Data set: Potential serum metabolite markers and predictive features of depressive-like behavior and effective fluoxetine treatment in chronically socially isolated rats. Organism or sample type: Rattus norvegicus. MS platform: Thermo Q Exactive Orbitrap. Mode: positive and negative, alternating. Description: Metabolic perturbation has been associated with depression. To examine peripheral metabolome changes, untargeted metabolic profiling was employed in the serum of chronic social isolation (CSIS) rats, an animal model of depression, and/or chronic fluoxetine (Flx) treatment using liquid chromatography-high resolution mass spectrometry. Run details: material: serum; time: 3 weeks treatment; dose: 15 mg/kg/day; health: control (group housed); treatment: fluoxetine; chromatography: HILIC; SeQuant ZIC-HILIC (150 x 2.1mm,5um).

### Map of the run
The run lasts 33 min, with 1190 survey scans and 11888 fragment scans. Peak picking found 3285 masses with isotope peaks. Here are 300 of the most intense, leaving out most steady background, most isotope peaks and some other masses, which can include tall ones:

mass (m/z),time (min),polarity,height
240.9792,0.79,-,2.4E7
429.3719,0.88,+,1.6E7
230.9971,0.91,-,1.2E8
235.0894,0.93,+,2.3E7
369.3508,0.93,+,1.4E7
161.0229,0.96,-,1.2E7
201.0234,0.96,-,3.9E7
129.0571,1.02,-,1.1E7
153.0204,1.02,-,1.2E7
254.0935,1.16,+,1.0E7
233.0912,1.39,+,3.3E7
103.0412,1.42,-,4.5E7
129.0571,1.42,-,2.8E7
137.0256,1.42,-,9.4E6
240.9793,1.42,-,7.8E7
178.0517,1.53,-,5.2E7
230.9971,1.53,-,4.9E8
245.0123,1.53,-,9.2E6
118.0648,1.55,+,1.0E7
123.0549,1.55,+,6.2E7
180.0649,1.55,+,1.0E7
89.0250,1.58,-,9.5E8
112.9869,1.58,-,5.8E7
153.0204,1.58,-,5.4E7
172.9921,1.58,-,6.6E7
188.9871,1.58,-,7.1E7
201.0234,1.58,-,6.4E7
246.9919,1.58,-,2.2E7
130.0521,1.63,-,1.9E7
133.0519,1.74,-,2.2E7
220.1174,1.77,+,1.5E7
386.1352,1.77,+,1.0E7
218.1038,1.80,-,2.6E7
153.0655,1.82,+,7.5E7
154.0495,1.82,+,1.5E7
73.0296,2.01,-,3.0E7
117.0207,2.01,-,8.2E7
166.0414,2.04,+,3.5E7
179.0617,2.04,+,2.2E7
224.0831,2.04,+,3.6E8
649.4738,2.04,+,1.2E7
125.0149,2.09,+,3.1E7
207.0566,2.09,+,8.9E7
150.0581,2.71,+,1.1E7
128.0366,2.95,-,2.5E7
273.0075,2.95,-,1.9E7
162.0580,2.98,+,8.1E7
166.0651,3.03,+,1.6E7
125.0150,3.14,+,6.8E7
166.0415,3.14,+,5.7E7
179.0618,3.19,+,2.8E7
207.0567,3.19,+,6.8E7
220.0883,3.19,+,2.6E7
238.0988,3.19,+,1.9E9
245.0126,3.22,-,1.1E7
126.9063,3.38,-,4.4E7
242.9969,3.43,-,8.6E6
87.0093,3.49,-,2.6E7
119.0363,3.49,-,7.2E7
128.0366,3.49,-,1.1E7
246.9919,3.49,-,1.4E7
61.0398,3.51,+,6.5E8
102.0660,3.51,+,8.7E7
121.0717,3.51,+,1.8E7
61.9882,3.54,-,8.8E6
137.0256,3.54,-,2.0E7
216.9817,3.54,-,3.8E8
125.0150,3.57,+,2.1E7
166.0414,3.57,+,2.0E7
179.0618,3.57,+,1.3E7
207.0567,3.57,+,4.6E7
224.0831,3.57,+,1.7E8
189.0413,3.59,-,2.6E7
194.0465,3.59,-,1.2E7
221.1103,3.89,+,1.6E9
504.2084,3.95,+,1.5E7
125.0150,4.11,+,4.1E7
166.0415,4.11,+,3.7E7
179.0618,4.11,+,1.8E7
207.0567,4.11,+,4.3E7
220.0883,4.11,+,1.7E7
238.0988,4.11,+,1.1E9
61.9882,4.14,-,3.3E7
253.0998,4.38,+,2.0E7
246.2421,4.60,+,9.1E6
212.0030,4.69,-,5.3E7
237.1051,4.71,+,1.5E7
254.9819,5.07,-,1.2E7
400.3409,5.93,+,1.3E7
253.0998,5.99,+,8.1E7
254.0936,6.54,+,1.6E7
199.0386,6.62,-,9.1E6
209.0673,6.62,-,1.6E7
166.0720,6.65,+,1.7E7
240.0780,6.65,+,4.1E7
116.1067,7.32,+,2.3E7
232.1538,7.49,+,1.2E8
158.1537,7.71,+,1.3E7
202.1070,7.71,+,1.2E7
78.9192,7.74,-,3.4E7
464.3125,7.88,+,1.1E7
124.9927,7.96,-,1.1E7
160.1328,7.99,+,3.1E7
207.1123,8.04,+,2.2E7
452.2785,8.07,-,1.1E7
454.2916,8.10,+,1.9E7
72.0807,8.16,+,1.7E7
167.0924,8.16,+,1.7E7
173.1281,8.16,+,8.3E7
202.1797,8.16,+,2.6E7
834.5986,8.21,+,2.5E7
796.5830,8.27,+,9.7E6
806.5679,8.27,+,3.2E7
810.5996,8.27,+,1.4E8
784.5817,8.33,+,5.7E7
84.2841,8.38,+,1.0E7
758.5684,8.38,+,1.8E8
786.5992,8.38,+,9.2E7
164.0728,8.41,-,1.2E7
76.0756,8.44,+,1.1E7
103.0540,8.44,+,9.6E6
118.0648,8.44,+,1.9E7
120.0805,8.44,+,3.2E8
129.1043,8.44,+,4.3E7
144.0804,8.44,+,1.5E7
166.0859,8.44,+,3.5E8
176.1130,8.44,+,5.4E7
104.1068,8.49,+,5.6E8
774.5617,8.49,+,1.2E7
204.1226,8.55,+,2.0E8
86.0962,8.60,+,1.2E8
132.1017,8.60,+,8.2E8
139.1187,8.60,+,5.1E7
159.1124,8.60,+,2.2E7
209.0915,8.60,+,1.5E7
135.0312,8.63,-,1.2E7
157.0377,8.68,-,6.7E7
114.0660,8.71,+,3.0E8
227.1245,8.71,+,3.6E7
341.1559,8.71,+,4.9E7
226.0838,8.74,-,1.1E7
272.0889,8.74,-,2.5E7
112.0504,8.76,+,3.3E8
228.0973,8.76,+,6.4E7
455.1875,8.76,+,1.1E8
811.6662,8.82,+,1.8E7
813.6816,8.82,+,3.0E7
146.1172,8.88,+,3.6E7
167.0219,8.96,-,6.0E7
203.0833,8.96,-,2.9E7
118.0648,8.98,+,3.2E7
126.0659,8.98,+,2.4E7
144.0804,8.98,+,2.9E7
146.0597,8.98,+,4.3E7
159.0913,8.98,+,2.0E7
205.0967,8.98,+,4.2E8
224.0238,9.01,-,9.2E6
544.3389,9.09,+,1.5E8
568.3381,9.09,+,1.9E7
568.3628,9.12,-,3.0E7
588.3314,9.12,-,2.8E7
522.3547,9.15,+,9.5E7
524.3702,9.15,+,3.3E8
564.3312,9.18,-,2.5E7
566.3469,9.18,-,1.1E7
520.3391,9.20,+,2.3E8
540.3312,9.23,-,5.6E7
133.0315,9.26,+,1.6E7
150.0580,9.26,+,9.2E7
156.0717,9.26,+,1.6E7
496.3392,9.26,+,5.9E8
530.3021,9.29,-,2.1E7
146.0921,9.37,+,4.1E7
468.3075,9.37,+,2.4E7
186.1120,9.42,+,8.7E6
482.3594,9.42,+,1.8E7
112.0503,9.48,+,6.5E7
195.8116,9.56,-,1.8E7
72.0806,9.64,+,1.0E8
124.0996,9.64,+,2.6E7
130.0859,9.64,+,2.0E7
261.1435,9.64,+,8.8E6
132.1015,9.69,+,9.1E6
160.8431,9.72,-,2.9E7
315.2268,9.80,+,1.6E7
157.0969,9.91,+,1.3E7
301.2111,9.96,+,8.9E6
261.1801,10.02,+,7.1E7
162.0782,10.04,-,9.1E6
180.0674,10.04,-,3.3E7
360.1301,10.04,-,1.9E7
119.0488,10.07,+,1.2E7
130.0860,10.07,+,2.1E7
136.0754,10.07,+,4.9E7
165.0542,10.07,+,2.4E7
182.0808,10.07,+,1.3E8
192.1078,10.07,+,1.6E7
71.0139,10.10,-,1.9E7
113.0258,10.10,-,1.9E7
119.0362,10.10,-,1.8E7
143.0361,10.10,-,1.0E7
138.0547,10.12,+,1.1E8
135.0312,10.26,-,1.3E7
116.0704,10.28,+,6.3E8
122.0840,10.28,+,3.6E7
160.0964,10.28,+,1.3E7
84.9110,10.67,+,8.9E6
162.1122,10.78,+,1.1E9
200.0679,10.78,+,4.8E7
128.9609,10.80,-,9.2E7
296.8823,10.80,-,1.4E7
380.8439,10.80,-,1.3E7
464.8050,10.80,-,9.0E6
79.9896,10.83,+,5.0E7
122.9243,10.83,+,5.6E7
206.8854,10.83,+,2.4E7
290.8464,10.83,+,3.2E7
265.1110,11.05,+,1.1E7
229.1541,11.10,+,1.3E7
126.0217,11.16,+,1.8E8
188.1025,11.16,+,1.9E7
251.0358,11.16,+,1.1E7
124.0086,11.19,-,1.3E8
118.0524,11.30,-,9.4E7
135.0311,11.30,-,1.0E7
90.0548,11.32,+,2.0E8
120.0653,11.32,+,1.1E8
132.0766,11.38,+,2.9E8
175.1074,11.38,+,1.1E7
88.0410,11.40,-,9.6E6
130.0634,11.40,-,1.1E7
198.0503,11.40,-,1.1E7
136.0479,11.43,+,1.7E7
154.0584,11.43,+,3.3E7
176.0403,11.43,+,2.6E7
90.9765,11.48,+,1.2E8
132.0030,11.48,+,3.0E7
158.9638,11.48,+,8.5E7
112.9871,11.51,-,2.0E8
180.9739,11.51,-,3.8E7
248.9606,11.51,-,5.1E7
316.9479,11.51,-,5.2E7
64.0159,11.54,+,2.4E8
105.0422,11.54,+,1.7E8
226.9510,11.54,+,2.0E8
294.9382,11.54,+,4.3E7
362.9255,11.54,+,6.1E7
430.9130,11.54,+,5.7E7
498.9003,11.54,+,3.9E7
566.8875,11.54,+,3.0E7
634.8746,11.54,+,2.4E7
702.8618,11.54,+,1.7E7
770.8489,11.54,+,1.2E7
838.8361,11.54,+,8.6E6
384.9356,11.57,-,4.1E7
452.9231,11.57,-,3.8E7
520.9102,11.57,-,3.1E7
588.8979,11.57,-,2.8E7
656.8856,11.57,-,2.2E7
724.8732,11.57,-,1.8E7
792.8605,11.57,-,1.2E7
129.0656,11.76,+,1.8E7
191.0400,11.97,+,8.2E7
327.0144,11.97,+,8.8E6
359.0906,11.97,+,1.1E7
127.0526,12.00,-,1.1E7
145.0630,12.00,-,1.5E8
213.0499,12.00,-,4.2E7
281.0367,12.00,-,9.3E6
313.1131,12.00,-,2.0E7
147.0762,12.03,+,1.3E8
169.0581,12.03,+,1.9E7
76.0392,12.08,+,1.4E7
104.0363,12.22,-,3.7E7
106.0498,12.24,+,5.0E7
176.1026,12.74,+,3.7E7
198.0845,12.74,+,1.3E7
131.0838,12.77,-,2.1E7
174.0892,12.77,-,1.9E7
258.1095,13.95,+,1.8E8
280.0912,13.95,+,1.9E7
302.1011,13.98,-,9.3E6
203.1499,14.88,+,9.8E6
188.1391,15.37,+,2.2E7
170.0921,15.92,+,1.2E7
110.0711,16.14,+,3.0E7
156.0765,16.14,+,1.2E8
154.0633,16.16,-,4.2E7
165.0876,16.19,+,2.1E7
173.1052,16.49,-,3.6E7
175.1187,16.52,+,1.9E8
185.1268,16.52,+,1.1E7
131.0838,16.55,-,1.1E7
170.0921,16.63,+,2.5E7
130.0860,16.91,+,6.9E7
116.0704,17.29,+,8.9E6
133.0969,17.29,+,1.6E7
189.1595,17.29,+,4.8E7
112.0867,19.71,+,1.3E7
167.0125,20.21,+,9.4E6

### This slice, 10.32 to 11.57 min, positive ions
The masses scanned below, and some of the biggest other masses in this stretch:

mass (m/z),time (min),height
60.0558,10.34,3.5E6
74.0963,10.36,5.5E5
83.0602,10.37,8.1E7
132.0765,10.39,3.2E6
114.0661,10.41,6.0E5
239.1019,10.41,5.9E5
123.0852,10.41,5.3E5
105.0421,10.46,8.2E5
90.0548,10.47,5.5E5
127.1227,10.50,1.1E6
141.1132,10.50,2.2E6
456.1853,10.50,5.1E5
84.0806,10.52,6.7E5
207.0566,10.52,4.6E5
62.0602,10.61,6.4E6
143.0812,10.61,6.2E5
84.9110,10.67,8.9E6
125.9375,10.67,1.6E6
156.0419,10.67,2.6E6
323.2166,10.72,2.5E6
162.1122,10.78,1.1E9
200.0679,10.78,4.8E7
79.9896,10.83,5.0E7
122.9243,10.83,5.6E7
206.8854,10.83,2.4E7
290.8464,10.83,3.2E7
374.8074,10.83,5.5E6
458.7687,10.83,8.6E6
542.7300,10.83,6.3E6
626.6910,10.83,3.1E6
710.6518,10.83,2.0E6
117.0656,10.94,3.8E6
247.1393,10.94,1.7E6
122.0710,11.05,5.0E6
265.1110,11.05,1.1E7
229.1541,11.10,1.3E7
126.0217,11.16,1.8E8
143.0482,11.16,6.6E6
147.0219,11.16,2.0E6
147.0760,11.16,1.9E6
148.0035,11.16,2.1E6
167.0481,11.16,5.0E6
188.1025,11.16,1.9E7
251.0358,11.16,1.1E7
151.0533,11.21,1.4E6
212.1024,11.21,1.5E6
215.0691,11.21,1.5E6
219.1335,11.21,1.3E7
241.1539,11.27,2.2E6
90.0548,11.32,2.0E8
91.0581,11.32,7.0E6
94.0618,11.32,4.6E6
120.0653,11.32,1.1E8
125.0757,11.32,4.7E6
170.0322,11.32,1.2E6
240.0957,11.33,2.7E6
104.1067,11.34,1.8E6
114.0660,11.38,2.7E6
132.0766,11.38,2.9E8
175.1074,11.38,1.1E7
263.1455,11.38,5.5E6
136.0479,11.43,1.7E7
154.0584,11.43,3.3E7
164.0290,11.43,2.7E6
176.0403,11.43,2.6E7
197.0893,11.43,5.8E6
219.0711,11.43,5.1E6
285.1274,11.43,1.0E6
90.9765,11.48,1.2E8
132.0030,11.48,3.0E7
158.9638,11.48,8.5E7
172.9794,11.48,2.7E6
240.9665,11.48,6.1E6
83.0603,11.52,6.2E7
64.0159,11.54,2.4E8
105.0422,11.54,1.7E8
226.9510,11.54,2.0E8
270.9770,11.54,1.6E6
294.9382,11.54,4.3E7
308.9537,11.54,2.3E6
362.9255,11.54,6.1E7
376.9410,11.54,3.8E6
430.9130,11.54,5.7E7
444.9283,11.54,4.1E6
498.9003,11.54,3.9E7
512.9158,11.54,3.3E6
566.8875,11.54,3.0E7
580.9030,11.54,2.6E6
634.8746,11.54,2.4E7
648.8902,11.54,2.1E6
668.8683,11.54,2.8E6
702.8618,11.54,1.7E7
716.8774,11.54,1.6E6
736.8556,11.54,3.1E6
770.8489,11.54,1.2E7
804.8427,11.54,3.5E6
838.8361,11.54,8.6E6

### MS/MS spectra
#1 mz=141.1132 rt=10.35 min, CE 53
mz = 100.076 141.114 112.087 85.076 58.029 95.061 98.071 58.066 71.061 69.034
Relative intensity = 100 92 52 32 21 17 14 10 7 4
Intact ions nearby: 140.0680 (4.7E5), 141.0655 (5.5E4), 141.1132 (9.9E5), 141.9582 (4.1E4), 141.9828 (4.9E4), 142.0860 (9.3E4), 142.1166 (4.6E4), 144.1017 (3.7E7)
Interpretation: The ion is C6H13N4+. (p = 0.99). Class: Diazinanes.
Assigned peaks: 58.066: C3H8N+ (loss of C3H5N3); 71.061: C3H7N2+ (loss of C3H6N2); 85.076: C4H9N2+ (loss of C2H4N2); 95.061: C5H7N2+ (loss of CH6N2); 98.071: C4H8N3+ (loss of C2H5N); 112.087: C5H10N3+ (loss of CH3N); 141.114: C6H13N4+ precursor

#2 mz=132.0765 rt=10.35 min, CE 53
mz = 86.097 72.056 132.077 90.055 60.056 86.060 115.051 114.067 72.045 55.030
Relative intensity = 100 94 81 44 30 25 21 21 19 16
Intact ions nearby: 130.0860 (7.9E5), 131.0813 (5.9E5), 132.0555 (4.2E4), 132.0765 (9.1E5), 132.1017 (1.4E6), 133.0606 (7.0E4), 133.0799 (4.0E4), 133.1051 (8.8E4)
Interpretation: [M+H]+ of C4H9N3O2, probably 3-Guanidinopropionic acid, NC(N)=NCCC(=O)O. (p = 0.72) Class: Organonitrogen compounds. The spectrum may be mixed.
Candidates for C4H9N3O2 [M+H]+, with the chance of each: 3-Guanidinopropionic acid, NC(N)=NCCC(=O)O (0.72); 3-(hydrazinylmethylideneamino)propanoic acid, NN=CNCCC(=O)O (0.05); none of these (0.23)
Assigned peaks: 55.030: C2H3N2+ (loss of C2H7NO2); 72.045: C3H6NO+ (loss of CH4N2O); 90.055: C3H8NO2+ (loss of CH2N2); 114.067: C4H8N3O+ (loss of H2O); 115.051: C4H7N2O2+ (loss of NH3); 132.077: C4H10N3O2+ precursor

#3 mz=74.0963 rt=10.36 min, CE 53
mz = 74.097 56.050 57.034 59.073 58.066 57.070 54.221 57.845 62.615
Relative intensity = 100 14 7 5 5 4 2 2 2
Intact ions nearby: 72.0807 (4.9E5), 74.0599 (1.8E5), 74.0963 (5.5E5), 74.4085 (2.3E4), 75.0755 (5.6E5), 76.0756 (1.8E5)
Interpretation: C4H12N+; most likely C4H11N as [M+H]+. No structure assigned.

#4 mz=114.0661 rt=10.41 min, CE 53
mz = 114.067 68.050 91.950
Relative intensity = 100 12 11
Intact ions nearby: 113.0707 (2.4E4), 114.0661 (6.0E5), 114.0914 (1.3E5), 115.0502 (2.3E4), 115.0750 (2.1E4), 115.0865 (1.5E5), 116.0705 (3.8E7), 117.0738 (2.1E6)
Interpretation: The ion is C4H8N3O+. A better scan would help confirm this.

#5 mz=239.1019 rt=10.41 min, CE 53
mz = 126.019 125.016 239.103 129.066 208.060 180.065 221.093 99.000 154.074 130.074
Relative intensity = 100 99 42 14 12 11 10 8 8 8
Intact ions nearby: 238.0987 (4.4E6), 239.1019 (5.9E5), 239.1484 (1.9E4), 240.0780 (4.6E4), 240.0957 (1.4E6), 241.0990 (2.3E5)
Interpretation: The ion is C13H17ClNO+. What was isolated is the M+1 isotope of that ion.

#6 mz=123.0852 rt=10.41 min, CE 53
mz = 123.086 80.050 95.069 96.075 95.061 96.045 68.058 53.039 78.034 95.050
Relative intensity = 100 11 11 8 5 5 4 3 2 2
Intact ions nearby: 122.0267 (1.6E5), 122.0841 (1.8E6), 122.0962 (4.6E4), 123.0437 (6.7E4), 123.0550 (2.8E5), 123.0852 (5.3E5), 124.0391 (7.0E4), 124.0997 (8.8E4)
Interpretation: Losses from the precursor: HCN to 96.075.

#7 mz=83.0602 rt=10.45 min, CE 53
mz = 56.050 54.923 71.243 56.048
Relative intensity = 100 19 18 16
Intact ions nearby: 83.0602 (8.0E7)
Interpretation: C4H7N2+; most likely C4H6N2 as [M+H]+. No structure assigned. (p = 0.77).
Candidates for C4H6N2 [M+H]+, with the chance of each: Fomepizole, Cc1cn[nH]c1 (0.37); 4-methylimidazole, Cc1cnc[nH]1 (0.11); 1-Methylimidazole, Cn1ccnc1 (0.07); none of these (0.45)
Assigned peaks: 56.050: C3H6N+ (loss of HCN)

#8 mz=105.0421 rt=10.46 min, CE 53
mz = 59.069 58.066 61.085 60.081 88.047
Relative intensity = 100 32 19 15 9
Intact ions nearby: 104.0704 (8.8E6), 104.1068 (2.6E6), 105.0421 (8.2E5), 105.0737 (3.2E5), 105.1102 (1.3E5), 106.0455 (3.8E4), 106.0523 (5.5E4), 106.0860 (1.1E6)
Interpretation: The ion is C4H6N2Na+. This ion alone may not settle the call. Some main peaks are unassigned, so the spectrum may be mixed.

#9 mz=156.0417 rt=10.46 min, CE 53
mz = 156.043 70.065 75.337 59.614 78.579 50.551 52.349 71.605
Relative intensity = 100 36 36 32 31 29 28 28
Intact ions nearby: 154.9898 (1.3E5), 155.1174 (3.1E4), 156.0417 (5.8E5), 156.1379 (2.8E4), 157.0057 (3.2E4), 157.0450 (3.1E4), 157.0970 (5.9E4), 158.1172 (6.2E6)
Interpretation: The ion is C5H11KNO2+. A better scan would help confirm this. Some main peaks are unassigned, so the spectrum may be mixed.

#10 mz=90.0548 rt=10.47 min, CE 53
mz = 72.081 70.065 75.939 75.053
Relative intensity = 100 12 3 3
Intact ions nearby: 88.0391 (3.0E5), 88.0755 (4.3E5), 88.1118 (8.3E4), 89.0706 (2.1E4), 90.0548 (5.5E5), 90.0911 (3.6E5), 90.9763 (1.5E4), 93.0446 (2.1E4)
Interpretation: The ion is C3H8NO2+. Some main peaks are unassigned, so the spectrum may be mixed.

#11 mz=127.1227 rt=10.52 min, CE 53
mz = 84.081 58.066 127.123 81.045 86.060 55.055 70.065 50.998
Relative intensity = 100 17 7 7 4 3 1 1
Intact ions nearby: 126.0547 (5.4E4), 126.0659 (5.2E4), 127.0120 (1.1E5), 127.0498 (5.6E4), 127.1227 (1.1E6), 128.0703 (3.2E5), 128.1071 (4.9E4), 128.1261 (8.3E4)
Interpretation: C7H15N2+; most likely C7H14N2 as [M+H]+. No structure assigned. (p = 0.72).
Assigned peaks: 58.066: C3H8N+ (loss of C4H7N); 84.081: C5H10N+ (loss of C2H5N); 127.123: C7H15N2+ precursor

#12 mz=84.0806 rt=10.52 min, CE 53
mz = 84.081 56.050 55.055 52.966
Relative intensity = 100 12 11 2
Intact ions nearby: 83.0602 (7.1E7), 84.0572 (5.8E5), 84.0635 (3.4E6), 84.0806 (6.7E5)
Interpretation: C5H10N+; most likely C5H9N as [M+H]+. No structure assigned. (p = 0.74) The spectrum may be mixed.
Candidates for C5H9N [M+H]+, with the chance of each: 2-methyl-1-azabicyclo[1.1.1]pentane, CC1C2CN1C2 (0.13); 1,2,3,6-Tetrahydropyridine, C1=CCNCC1 (0.10); 2-Methylbutyronitrile, CCC(C)C#N (0.07); none of these (0.70)
Assigned peaks: 55.055: C4H7+ (loss of CH3N); 56.050: C3H6N+ (loss of C2H4); 84.081: C5H10N+ precursor

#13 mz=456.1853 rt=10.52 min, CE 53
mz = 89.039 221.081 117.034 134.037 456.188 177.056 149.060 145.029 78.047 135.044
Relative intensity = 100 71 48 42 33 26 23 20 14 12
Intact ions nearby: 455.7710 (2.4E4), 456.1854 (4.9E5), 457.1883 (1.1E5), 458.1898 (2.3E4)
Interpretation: Best formula C21H26O10 as [M+NH4]+; not identified further.
Assigned peaks: 78.047: C6H6+•; 89.039: C7H5+; 117.034: C8H5O+; 134.037: C8H6O2+•; 135.044: C8H7O2+; 145.029: C9H5O2+; 149.060: C9H9O2+; 177.056: C10H9O3+; 221.081: C12H13O4+; 456.188: C21H30NO10+ precursor

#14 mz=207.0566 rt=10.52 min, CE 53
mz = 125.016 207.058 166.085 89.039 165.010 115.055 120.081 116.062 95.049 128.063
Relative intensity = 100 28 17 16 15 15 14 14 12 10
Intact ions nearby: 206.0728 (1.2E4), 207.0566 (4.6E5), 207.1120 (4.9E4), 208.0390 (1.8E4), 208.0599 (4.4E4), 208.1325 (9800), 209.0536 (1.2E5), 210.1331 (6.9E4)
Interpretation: Candidate ion formulas, none certain: C12H12ClO+, score 0.89; C11H12O2P+, score 0.11. Under C12H12ClO+: fragments: 165.010 C9H6ClO+, 125.016 C7H6Cl+, 115.055 C9H7+, 95.049 C6H7O+, 89.039 C7H5+. Losses from the precursor: C3H6 to 165.010.

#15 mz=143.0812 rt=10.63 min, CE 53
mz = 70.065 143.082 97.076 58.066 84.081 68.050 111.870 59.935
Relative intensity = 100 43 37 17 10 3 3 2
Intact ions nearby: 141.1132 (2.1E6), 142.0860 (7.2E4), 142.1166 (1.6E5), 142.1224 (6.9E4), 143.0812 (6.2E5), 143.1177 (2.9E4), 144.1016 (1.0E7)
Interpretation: C6H11N2O2+; most likely C6H10N2O2 as [M+H]+. No structure assigned. (p = 0.84).
Candidates for C6H10N2O2 [M+H]+, with the chance of each: N=CN1CCCC1C(=O)O (in silico) (0.14); 4,5,6,7-tetrahydro-1H-1,3-diazepine-7-carboxylic acid, O=C(O)C1CCCN=CN1 (0.04); 1-methyl-5,6-dihydro-4H-pyrimidine-4-carboxylic acid, CN1C=NC(C(=O)O)CC1 (0.03); none of these (0.79)
Assigned peaks: 58.066: C3H8N+ (loss of C3H3NO2); 70.065: C4H8N+ (loss of C2H3NO2); 84.081: C5H10N+ (loss of CHNO2); 97.076: C5H9N2+ (loss of CH2O2); 143.082: C6H11N2O2+ precursor

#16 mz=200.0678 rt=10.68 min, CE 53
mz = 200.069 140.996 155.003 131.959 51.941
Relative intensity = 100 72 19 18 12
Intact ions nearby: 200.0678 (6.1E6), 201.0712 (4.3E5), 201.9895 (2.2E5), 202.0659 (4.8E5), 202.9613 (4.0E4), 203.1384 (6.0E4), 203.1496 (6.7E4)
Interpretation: The ion is C7H15KNO3+. (p = 0.98). Class: Organonitrogen compounds. This ion alone may not settle the call.
Assigned peaks: 140.996: C4H6KO3+ (loss of C3H9N); 200.069: C7H15KNO3+ precursor

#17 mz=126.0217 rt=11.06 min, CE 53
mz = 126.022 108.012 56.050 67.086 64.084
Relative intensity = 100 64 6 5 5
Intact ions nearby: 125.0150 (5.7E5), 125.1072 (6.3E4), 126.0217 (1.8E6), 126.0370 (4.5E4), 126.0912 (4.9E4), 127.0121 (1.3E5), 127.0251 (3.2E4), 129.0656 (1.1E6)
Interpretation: The ion is C2H8NO3S+. Possibly formed in the source. (p = 1.00).
Assigned peaks: 108.012: C2H6NO2S+ (loss of H2O); 126.022: C2H8NO3S+ precursor

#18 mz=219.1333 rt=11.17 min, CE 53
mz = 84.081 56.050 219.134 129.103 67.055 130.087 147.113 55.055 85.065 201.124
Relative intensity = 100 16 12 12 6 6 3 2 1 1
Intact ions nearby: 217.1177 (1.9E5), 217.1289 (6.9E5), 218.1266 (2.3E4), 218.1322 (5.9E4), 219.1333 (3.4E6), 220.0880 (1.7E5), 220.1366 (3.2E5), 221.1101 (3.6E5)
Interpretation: C9H19N2O4+; most likely C9H18N2O4 as [M+H]+. No structure assigned. (p = 0.99).
Assigned peaks: 56.050: C3H6N+ (loss of C6H13NO4); 67.055: C5H7+ (loss of C4H12N2O4); 84.081: C5H10N+ (loss of C4H9NO4); 129.103: C6H13N2O+ (loss of C3H6O3); 130.087: C6H12NO2+ (loss of C3H7NO2); 219.134: C9H19N2O4+ precursor

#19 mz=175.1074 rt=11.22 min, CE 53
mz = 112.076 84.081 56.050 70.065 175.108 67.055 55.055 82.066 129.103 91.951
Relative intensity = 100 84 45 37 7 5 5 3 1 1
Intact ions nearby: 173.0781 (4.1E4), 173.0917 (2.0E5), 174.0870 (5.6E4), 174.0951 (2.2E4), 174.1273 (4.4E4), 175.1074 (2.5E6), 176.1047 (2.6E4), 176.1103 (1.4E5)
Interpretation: The ion is C7H15N2O3+. (p = 0.99). Class: Carboxylic acids and derivatives.
Candidates for C7H14N2O3 [M+H]+, with the chance of each: N-epsilon-Formyl-L-lysine, NC(CCCCNC=O)C(=O)O (0.27); none of these (0.73)
Assigned peaks: 55.055: C4H7+ (loss of C3H8N2O3); 56.050: C3H6N+ (loss of C4H9NO3); 67.055: C5H7+ (loss of C2H8N2O3); 70.065: C4H8N+ (loss of C3H7NO3); 84.081: C5H10N+ (loss of C2H5NO3); 112.076: C6H10NO+ (loss of CH5NO2); 175.108: C7H15N2O3+ precursor

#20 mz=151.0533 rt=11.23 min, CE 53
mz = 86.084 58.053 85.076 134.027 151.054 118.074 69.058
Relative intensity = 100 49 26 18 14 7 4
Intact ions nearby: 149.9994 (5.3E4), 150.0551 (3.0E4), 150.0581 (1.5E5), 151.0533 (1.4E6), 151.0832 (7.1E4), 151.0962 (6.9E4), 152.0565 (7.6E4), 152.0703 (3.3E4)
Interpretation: C4H11N2O2S+; most likely C4H10N2O2S as [M+H]+. No structure assigned. (p = 0.97).
Assigned peaks: 85.076: C4H9N2+ (loss of H2O2S); 134.027: C4H8NO2S+ (loss of NH3); 151.054: C4H11N2O2S+ precursor

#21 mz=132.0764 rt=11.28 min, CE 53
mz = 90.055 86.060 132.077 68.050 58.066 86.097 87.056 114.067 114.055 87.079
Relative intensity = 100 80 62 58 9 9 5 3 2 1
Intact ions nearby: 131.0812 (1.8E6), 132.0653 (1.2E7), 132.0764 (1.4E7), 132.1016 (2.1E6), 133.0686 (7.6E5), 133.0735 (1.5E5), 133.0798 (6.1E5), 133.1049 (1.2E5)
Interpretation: [M+H]+, C4H9N3O2, CN(CC(=O)O)C(=N)N, Creatine [level 2].
Assigned peaks: 58.066: C3H8N+ (loss of CH2N2O2); 87.056: C3H7N2O+ (loss of CH3NO); 90.055: C3H8NO2+ (loss of CH2N2); 114.067: C4H8N3O+ (loss of H2O); 132.077: C4H10N3O2+ precursor

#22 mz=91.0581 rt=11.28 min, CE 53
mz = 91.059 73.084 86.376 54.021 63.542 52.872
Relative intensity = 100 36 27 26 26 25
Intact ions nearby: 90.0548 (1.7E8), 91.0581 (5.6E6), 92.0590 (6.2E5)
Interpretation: Tentative composition C3H8NO2+. What was isolated is the M+1 isotope of that ion.

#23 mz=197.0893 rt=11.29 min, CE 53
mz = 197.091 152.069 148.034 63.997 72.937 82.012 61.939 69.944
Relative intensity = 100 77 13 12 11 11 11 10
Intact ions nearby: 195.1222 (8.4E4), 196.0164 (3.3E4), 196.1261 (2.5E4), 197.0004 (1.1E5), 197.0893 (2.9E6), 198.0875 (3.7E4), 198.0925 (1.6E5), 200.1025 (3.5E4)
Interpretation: Comes out with scan 19, and together they fit one molecule, C7H14N2O3, as [M+H]+ there and [M+Na]+ here. So this ion is probably C7H14N2NaO3+.
Candidates for C7H14N2O3 [M+Na]+, with the chance of each: N-Alpha-Acetyl-Ornithine, CC(=O)NC(CCCN)C(=O)O (0.08); N-epsilon-Formyl-L-lysine, NC(CCCCNC=O)C(=O)O (0.03); none of these (0.89)
Assigned peaks: 152.069: C6H11NNaO2+ (loss of CH3NO); 197.091: C7H14N2NaO3+ precursor

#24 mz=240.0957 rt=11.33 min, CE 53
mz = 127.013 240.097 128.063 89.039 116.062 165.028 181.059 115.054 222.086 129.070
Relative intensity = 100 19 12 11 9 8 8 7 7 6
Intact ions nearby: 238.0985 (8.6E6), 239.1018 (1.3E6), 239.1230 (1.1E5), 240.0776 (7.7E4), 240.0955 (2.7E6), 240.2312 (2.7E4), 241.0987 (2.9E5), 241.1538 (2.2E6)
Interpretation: The ion is C13H17ClNO+. What was isolated is the M+2 isotope of that ion.

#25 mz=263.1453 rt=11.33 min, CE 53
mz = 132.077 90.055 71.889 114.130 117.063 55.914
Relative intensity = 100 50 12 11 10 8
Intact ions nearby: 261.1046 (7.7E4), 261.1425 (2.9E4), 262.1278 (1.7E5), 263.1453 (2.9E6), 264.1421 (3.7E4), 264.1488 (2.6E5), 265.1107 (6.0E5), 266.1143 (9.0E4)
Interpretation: Appears at about the same time as scan 21, and the two masses fit one molecule, C4H9N3O2, as [M+H]+ there and [2M+H]+ here. Without that clue: The ion at 132.077 would be the monomer if this is a proton-bound dimer.

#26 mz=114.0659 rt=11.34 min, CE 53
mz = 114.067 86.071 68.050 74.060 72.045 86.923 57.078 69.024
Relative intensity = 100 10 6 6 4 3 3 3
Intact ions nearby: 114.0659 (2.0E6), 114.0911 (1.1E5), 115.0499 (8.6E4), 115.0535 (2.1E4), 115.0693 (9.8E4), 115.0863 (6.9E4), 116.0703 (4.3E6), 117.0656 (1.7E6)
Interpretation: The ion is C4H8N3O+. (p = 0.96).
Candidates for C4H7N3O [M+H]+, with the chance of each: Creatinine, Cn1cc(O)nc1N (0.22); none of these (0.78)
Assigned peaks: 72.045: C3H6NO+ (loss of CH2N2); 74.060: C3H8NO+ (loss of CN2); 86.071: C3H8N3+ (loss of CO); 114.067: C4H8N3O+ precursor

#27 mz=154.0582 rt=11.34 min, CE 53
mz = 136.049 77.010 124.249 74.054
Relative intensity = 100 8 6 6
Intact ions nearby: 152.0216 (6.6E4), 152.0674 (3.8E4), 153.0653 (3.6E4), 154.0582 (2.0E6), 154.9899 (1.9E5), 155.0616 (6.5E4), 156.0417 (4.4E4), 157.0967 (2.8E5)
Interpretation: Comes out with scan 21, and together they fit one molecule, C4H9N3O2, as [M+H]+ there and [M+Na]+ here. The ion is then C4H9N3NaO2+.
Candidates for C4H9N3O2 [M+Na]+, with the chance of each: Creatine, CN(CC(=O)O)C(=N)N (0.34); none of these (0.66)
Assigned peaks: 136.049: C4H7N3NaO+ (loss of H2O)

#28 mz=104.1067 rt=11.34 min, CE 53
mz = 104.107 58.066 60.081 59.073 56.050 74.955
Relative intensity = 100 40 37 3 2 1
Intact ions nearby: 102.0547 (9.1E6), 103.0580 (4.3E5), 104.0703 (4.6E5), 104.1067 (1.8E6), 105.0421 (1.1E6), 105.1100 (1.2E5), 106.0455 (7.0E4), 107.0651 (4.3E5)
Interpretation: Tentatively Choline, C[N+](C)(C)CCO or a related isomer (C5H14NO, [M]+). (p = 0.62). Class: Organonitrogen compounds.
Candidates for C5H14NO [M]+, with the chance of each: Choline, C[N+](C)(C)CCO (0.46); none of these (0.54)
Assigned peaks: 56.050: C3H6N+; 58.066: C3H8N+ (loss of C2H6O); 60.081: C3H10N+ (loss of C2H4O); 104.107: C5H14NO+ precursor

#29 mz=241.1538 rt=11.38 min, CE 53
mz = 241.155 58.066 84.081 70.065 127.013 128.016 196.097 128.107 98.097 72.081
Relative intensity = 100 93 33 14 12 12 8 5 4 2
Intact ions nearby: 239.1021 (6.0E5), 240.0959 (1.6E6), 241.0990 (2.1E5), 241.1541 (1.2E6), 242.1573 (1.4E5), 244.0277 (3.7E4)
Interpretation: The ion is C12H21N2O3+. A better scan would help confirm this. (p = 0.98).
Candidates for C12H21N2O3 [M]+, with the chance of each: N,N-dimethyl-prolyl-proline, C[N+]1(C)CCCC1C(=O)N1CCCC1C(=O)O (0.29); none of these (0.71)
Assigned peaks: 58.066: C3H8N+ (loss of C9H13NO3); 70.065: C4H8N+ (loss of C8H13NO3); 84.081: C5H10N+ (loss of C7H11NO3); 128.107: C7H14NO+ (loss of C5H7NO2); 196.097: C10H14NO3+ (loss of C2H7N); 241.155: C12H21N2O3+ precursor

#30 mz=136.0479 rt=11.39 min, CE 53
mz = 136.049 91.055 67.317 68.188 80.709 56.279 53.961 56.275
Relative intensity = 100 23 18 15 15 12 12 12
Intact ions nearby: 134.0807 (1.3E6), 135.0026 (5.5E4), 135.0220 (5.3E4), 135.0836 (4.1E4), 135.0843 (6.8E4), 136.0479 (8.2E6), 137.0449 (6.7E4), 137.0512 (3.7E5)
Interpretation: Tentative composition C4H7N3NaO+. This ion alone may not settle the call. Some main peaks are unassigned, so the spectrum may be mixed.

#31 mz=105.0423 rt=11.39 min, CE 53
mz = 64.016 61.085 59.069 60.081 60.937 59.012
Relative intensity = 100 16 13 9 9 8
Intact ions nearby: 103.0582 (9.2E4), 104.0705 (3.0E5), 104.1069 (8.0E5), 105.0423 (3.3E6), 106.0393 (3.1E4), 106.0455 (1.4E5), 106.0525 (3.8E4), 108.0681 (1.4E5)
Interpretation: Tentative composition C4H6N2Na+. A better scan would help confirm this. (p = 0.76).
Assigned peaks: 64.016: C2H3NNa+ (loss of C2H3N)

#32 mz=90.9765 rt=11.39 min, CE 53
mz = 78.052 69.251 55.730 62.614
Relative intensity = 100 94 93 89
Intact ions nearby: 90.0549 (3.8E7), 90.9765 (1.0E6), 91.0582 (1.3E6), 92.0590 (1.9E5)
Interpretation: Reads as salt cluster ion. A better scan would help confirm this. (p = 0.77) The spectrum may be mixed.

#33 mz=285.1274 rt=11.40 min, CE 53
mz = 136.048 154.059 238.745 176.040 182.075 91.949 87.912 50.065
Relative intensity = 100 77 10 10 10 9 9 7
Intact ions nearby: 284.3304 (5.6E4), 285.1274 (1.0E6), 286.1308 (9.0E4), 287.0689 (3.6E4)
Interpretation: Elutes with scan 21, and the two masses fit one molecule, C4H9N3O2, as [M+H]+ there and [2M+Na]+ here. [2M+Na]+ of C4H9N3O2; best candidate, uncertain: Creatine, CN(CC(=O)O)C(=N)N. This ion alone may not settle the call. (p = 0.57).
Assigned peaks: 136.048: C4H7N3NaO+ (loss of C4H11N3O3); 154.059: C4H9N3NaO2+ (loss of C4H9N3O2)

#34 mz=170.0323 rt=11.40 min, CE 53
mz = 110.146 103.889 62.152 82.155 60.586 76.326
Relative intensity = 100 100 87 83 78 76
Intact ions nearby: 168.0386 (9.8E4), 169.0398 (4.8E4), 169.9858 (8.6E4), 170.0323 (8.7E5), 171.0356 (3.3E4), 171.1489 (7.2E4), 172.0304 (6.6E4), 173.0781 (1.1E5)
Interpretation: Comes out with scan 21, and the two masses fit one molecule, C4H9N3O2, as [M+H]+ there and [M+K]+ here. The ion is then C4H9KN3O2+.

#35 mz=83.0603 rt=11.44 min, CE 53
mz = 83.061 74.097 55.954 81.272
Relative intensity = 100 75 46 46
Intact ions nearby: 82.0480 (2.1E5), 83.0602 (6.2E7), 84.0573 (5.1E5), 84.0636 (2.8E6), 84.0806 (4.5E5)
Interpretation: Tentative composition C4H7N2+. A better scan would help confirm this. Some main peaks are unassigned, so the spectrum may be mixed.

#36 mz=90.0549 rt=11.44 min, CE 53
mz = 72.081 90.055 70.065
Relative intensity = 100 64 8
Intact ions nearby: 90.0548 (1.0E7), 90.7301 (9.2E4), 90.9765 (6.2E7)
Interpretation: The ion is C3H8NO2+.

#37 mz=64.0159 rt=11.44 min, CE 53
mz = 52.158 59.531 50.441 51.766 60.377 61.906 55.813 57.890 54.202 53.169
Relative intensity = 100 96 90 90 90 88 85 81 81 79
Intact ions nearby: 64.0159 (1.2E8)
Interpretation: Appears at about the same time as scan 31, whose fragments include this mass, so it may be a piece formed before the scan. From this scan alone: Tentative composition C2H3NNa+. Possibly formed in the source. Some main peaks are unassigned, so the spectrum may be mixed.

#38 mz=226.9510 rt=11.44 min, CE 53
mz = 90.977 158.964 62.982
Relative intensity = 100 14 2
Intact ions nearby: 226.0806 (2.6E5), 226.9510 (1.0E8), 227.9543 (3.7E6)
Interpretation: Reads as salt cluster ion. (p = 0.97)

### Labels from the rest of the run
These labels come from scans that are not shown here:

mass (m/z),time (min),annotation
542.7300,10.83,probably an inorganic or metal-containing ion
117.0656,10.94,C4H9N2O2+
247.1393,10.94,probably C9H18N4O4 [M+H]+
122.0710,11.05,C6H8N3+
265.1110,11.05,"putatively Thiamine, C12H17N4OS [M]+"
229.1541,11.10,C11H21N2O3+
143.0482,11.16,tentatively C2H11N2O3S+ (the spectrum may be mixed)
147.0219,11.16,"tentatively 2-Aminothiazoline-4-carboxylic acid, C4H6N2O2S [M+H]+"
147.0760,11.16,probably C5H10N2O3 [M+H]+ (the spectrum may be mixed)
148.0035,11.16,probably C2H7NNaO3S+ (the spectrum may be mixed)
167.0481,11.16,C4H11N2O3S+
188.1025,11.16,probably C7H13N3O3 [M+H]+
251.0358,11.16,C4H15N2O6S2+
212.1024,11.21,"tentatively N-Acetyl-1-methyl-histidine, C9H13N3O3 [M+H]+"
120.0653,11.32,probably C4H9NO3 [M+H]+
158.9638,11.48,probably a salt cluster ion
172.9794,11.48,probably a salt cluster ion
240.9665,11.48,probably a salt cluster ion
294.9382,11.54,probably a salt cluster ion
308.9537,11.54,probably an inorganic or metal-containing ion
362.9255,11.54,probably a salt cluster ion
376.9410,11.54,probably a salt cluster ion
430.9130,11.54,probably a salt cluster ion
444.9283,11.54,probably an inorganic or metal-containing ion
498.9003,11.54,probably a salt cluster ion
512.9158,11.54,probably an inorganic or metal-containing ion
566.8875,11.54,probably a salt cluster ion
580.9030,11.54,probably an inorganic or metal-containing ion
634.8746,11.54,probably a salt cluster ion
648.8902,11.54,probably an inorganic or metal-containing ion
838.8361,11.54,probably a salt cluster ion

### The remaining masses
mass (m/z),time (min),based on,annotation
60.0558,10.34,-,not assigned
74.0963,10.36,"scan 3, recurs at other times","probably C4H11N [M+H]+ (perhaps background, or a peak's tail)"
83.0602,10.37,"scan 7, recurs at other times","probably C4H6N2 [M+H]+ (perhaps background, or a peak's tail)"
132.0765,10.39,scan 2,"likely 3-Guanidinopropionic acid, C4H9N3O2 [M+H]+ (the spectrum may be mixed)"
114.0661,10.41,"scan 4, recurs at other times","probably C4H8N3O+ (perhaps background, or a peak's tail)"
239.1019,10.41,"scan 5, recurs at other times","perhaps an isotope peak of C13H17ClNO+ (perhaps background, or a peak's tail)"
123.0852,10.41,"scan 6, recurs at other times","not assigned (perhaps background, or a peak's tail)"
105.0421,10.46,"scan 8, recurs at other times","probably C4H6N2Na+ (the spectrum may be mixed) (perhaps background, or a peak's tail)"
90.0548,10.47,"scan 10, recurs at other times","probably C3H8NO2+ (the spectrum may be mixed) (perhaps background, or a peak's tail)"
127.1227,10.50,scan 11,probably C7H14N2 [M+H]+
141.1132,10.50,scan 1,C6H13N4+
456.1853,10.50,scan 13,probably C21H26O10 [M+NH4]+
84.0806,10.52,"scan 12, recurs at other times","probably C5H9N [M+H]+ (the spectrum may be mixed) (perhaps background, or a peak's tail)"
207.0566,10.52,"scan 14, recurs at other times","not assigned (perhaps background, or a peak's tail)"
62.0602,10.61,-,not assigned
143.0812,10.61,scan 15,probably C6H10N2O2 [M+H]+
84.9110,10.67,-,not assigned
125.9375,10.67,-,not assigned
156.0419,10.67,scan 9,probably C5H11KNO2+ (the spectrum may be mixed)
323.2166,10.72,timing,probably [2M+H]+ of the molecule that gives 200.0679 (C7H15NO3)
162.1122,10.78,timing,probably [M+H]+ of the molecule that gives 200.0679 (C7H15NO3)
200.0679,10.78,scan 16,"probably C7H15KNO3+, which with 162.1122 and 323.2166 fits [M+K]+ of C7H15NO3"
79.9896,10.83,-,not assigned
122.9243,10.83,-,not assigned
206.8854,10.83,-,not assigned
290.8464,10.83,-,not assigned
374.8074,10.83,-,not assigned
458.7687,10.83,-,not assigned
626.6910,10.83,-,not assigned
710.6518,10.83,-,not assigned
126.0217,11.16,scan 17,C2H8NO3S+
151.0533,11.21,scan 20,probably C4H10N2O2S [M+H]+
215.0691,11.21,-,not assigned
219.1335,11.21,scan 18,probably C9H18N2O4 [M+H]+
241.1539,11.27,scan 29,probably C12H21N2O3+
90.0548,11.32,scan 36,probably C3H8NO2+
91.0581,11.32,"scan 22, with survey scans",probably an isotope peak of 90.0548
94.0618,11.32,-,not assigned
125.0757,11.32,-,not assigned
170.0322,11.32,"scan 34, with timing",probably [M+K]+ of the molecule that gives 132.0766 (putatively Creatine)
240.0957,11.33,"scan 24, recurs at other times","perhaps an isotope peak of C13H17ClNO+ (perhaps background, or a peak's tail)"
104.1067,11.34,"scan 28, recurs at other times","tentatively Choline or an isomer, C5H14NO [M]+ (perhaps background, or a peak's tail)"
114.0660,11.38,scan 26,C4H8N3O+
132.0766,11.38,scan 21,"putatively Creatine, C4H9N3O2 [M+H]+"
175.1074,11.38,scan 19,"C7H15N2O3+, which with 197.0893 and 219.0711 fits [M+H]+ of C7H14N2O3"
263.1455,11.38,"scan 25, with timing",probably [2M+H]+ of the molecule that gives 132.0766 (putatively Creatine)
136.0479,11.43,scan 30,tentatively C4H7N3NaO+ (the spectrum may be mixed)
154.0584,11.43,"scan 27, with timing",probably [M+Na]+ of the molecule that gives 132.0766 (putatively Creatine)
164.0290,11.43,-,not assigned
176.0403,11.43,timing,probably [M+2Na-H]+ of the molecule that gives 132.0766 (putatively Creatine)
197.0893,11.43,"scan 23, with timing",probably [M+Na]+ of the molecule that gives 175.1074 (C7H14N2O3)
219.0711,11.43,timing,probably [M+2Na-H]+ of the molecule that gives 175.1074 (C7H14N2O3)
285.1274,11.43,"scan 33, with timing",probably [2M+Na]+ of the molecule that gives 132.0766 (putatively Creatine)
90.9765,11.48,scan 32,probably a salt cluster ion
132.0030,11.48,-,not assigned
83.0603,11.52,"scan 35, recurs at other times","tentatively C4H7N2+ (the spectrum may be mixed) (perhaps background, or a peak's tail)"
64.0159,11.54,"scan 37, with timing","C2H3NNa+, probably an in-source fragment of the molecule that gives 105.0422 (tentatively C4H6N2Na+)"
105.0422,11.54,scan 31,tentatively C4H6N2Na+
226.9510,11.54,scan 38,probably a salt cluster ion
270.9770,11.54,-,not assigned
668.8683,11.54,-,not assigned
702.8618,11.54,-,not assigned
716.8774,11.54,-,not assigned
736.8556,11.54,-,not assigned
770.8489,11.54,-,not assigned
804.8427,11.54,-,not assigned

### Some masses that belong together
- At 10.78 min, 3 masses probably come from one molecule, C7H15NO3: 200.0679 [M+K]+, 162.1122 [M+H]+ and 323.2166 [2M+H]+.
- At 11.38 min, 6 masses probably come from one molecule, putatively Creatine (C4H9N3O2): 132.0766 [M+H]+, 154.0584 [M+Na]+, 170.0322 [M+K]+, 176.0403 [M+2Na-H]+, 263.1455 [2M+H]+ and 285.1274 [2M+Na]+.
- At 11.38 min, 3 masses probably come from one molecule, C7H14N2O3: 175.1074 [M+H]+, 197.0893 [M+Na]+ and 219.0711 [M+2Na-H]+.